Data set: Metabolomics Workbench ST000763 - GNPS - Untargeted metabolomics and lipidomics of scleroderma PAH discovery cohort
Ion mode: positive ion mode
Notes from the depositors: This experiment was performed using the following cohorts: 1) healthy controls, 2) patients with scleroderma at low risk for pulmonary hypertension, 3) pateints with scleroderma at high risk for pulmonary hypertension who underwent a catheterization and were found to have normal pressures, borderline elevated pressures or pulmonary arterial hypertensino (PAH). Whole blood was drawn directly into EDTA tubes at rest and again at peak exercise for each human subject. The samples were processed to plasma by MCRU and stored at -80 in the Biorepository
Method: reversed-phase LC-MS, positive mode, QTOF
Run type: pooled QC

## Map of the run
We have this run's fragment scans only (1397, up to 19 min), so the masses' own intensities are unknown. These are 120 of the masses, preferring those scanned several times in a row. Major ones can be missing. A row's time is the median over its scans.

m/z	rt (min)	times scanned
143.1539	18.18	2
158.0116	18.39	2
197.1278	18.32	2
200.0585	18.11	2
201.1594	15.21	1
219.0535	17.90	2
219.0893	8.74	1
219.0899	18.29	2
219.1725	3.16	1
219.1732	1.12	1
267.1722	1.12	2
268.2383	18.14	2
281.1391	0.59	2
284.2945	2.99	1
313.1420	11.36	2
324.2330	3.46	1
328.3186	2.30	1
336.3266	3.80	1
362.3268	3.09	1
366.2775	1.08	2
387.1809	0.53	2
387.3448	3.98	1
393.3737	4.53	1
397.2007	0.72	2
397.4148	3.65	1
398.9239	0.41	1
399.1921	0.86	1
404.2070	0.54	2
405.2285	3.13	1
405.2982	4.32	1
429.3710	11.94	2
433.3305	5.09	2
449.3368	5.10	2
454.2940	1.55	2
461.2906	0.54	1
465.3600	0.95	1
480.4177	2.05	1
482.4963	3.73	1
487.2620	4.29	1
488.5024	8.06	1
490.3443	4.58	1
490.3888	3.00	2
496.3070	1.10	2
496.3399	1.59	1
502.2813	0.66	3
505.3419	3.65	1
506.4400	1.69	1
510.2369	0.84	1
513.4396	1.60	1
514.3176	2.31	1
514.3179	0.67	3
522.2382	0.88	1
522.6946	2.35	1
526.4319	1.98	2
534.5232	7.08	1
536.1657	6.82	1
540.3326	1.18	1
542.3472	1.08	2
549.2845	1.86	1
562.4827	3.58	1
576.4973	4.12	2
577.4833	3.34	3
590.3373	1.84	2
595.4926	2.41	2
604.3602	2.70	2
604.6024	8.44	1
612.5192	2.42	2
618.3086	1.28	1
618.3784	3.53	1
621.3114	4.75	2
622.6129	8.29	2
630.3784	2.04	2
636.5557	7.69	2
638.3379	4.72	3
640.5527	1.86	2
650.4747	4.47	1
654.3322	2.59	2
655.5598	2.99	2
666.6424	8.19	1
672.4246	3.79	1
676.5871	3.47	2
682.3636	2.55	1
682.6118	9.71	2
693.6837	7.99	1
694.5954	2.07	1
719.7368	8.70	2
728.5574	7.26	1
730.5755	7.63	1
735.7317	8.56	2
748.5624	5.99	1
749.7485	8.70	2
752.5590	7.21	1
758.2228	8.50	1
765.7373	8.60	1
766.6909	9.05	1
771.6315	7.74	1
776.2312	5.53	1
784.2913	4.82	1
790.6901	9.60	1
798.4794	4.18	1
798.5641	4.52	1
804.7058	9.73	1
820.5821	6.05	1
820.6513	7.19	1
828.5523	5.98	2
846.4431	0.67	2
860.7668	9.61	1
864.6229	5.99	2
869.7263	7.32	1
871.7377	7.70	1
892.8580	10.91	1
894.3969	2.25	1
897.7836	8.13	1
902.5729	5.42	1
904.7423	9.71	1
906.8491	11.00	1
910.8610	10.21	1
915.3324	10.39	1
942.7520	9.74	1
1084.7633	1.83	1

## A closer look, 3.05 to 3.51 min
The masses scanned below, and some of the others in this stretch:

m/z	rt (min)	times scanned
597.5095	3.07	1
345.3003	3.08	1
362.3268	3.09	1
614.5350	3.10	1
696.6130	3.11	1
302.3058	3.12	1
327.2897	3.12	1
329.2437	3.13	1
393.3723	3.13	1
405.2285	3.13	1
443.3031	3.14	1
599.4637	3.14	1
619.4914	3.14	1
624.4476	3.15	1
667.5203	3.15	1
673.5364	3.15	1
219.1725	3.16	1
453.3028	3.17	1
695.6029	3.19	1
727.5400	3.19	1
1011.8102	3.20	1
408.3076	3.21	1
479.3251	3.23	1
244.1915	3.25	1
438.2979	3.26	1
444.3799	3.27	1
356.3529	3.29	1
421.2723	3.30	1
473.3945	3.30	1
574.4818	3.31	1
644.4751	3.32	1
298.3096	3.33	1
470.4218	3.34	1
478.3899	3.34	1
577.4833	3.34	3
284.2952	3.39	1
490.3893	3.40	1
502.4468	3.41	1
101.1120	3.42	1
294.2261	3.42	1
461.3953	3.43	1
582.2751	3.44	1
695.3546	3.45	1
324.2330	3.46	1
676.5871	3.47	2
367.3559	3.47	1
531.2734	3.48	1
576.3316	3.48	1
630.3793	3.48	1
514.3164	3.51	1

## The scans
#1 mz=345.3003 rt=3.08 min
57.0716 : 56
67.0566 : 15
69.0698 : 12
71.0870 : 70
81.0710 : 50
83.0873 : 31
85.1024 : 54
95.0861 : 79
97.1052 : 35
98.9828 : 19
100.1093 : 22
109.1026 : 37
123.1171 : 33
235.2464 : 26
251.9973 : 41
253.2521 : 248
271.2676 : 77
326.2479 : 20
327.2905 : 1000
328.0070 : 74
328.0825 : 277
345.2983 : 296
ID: C20H41O4+; most likely C20H40O4 as [M+H]+. No structure assigned. This scan alone may not settle the call.
Assigned peaks:
  345.2983 C20H41O4+ precursor
  327.2905 C20H39O3+ loss of H2O
  253.2521 C17H33O+ loss of C3H8O3
  95.0861 C7H11+

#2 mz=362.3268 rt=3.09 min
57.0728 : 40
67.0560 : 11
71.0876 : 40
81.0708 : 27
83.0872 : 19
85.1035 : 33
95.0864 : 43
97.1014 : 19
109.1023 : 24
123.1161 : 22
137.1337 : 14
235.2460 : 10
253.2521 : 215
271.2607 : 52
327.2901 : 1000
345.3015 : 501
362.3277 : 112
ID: Comes out with scan 1, and together they fit one molecule, C20H40O4, as [M+H]+ there and [M+NH4]+ here. Probably MG 17:0, C20H40O4, as [M+NH4]+.
Assigned peaks:
  362.3277 C20H44NO4+ precursor
  345.3015 C20H41O4+ loss of NH3
  327.2901 C20H39O3+ loss of H2O + NH3
  253.2521 C17H33O+
  95.0864 C7H11+

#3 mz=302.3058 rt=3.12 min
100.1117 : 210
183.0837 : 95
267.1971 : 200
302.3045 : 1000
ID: C18H40NO2+; most likely C18H39NO2 as [M+H]+. No structure assigned.

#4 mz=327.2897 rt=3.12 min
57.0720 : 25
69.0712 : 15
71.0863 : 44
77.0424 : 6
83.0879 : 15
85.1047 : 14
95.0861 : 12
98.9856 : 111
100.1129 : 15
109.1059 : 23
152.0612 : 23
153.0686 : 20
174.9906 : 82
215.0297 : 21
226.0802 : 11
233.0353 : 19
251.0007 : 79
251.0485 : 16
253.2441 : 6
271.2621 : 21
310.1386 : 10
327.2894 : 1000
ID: Ion formula probably C20H39O3+. Another ion of the same compound would help confirm this.

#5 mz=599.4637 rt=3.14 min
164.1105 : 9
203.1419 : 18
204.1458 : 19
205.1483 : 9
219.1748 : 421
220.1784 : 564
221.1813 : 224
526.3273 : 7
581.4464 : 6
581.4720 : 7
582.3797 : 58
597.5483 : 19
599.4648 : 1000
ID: C36H64NaO5+; most likely C36H64O5 as [M+Na]+. No structure assigned. Another ion of the same compound would help confirm this.
Assigned peaks:
  599.4648 C36H64NaO5+ precursor
  219.1748 C15H23O+

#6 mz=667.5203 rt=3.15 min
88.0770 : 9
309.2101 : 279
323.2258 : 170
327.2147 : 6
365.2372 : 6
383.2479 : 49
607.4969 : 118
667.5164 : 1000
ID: Neutral losses: C2H4O2 to 607.4969. Tentative formulas, best first: C36H77O6P2+ 0.12.

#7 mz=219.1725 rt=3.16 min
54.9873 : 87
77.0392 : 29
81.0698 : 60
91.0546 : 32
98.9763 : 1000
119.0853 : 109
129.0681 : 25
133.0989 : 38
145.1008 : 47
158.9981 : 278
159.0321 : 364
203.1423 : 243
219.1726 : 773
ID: Fragments with one fitting formula: 119.0853 C9H11+, 81.0698 C6H9+.

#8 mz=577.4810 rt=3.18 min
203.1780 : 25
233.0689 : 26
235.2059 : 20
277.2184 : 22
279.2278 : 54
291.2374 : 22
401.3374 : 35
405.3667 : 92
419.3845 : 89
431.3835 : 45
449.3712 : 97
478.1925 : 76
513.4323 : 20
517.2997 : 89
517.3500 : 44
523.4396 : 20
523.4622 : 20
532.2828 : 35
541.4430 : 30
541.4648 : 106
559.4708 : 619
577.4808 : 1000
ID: C36H65O5+; most likely C36H64O5 as [M+H]+. No structure assigned. This scan alone may not settle the call.
Assigned peaks:
  577.4808 C36H65O5+ precursor
  559.4708 C36H63O4+ loss of H2O

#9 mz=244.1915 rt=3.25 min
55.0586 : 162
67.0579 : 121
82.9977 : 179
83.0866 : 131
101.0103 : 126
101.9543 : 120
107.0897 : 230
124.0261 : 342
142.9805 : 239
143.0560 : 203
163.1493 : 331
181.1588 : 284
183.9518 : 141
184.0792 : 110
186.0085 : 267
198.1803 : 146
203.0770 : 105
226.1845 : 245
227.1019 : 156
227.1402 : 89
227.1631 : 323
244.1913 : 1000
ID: Ion formula probably C13H26NO3+.

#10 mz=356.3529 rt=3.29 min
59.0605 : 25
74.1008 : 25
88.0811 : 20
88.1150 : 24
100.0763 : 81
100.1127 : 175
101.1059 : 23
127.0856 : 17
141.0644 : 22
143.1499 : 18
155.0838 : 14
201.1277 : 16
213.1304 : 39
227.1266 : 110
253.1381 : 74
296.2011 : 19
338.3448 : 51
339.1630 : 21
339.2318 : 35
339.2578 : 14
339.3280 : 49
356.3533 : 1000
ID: Composition C22H46NO2+; not identified further.

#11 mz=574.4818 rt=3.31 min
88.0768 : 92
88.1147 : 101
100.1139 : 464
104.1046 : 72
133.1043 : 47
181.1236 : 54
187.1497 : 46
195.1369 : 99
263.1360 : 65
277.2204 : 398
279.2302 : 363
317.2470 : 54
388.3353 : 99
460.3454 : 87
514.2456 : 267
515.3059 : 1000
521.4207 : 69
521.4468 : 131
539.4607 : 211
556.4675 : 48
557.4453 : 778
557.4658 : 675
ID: Composition C36H64NO4+; not identified further. This scan alone may not settle the call.

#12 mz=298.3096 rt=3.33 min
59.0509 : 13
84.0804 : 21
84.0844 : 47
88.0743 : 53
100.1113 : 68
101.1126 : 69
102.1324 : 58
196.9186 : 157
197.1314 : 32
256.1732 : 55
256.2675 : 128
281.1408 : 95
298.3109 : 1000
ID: Ion formula probably C19H40NO+.

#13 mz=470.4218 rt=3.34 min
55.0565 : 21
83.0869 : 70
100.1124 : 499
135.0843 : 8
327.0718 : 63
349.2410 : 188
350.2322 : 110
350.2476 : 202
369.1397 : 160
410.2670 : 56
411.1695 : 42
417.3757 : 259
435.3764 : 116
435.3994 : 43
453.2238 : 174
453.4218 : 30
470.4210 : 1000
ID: Composition C28H56NO4+; not identified further. This scan alone may not settle the call.

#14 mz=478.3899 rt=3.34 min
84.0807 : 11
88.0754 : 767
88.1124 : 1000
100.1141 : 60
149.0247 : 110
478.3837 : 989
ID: Fragments with one fitting formula: 88.1124 C5H14N+, 88.0754 C4H10NO+. Tentative formulas, best first: C29H52NO4+ 0.49.

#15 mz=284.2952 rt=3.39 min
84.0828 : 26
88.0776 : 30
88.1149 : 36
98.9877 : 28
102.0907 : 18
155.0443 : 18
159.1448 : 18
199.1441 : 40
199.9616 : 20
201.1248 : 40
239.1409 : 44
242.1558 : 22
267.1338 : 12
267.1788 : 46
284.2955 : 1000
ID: C18H38NO+; most likely C18H37NO as [M+H]+. No structure assigned.

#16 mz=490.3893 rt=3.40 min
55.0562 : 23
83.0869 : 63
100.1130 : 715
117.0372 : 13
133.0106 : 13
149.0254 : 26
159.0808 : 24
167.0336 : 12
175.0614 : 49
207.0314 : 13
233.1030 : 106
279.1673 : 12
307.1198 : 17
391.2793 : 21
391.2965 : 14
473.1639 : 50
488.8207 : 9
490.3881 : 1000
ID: Ion formula probably C30H52NO4+.
Assigned peaks:
  490.3881 C30H52NO4+ precursor
  100.1130 C6H14N+

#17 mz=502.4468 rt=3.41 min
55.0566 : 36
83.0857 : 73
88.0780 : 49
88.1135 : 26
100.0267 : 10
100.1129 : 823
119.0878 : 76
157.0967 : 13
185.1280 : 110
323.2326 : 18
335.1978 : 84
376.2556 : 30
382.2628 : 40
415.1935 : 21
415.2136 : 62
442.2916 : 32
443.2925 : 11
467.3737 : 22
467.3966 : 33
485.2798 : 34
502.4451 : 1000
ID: Fragments with one fitting formula: 100.1129 C6H14N+, 83.0857 C6H11+. Tentative formulas, best first: C29H60NO5+ 0.12.

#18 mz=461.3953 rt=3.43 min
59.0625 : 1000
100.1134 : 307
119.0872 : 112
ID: Ion formula probably C25H53N2O5+. Another ion of the same compound would help confirm this.

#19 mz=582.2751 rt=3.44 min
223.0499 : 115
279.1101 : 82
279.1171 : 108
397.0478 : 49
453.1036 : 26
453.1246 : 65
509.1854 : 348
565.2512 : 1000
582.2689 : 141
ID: Ion formula probably C29H46NO7P2+.

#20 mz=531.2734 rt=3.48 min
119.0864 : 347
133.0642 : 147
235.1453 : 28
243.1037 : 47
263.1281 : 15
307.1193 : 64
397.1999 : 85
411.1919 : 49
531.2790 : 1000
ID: Fragments with one fitting formula: 119.0864 C9H11+. Tentative formulas, best first: C25H43N2O8S+ 0.11.

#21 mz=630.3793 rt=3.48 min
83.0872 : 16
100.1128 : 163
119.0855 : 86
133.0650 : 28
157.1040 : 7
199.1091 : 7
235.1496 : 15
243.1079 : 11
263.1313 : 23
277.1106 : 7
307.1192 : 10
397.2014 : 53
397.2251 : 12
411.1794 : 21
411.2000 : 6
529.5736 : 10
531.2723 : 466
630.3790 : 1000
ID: Fragments with one fitting formula: 119.0855 C9H11+, 100.1128 C6H14N+.

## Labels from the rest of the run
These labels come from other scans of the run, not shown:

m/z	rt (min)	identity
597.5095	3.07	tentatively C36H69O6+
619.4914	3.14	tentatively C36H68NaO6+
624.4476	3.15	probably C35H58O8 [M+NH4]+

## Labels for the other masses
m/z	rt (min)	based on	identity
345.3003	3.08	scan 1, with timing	probably [M+H]+ of the molecule that gives 362.3268 (likely MG 17:0)
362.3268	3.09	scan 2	likely MG 17:0, C20H40O4 [M+NH4]+
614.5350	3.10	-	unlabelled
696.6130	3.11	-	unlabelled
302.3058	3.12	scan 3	probably C18H39NO2 [M+H]+
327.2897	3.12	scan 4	tentatively C20H39O3+
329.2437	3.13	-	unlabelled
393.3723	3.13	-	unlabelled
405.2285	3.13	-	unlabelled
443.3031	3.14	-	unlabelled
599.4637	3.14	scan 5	probably C36H64O5 [M+Na]+
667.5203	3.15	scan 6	unlabelled
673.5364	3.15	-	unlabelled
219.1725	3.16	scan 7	unlabelled
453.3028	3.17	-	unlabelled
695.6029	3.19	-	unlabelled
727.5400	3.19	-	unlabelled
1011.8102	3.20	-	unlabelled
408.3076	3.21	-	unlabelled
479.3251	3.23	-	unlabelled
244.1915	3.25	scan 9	tentatively C13H26NO3+
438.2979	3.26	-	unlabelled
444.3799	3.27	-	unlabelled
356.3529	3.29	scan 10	probably C22H46NO2+
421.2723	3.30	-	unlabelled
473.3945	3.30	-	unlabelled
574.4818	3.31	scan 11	probably C36H64NO4+
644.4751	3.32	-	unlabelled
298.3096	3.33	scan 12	tentatively C19H40NO+
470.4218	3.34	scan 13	probably C28H56NO4+
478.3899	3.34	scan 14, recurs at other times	unlabelled (perhaps background, or a peak's tail)
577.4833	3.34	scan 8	probably C36H64O5 [M+H]+
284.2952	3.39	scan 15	probably C18H37NO [M+H]+
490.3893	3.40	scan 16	tentatively C30H52NO4+
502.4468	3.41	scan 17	unlabelled
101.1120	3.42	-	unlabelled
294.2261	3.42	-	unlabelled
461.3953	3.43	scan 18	tentatively C25H53N2O5+
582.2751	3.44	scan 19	tentatively C29H46NO7P2+
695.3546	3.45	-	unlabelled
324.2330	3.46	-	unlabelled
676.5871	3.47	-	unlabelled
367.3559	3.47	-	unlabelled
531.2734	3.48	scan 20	unlabelled
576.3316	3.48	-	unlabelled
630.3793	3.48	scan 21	unlabelled
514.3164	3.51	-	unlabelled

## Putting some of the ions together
- At 3.09 min, 2 masses probably come from one molecule, likely MG 17:0 (C20H40O4): 362.3268 [M+NH4]+ and 345.3003 [M+H]+.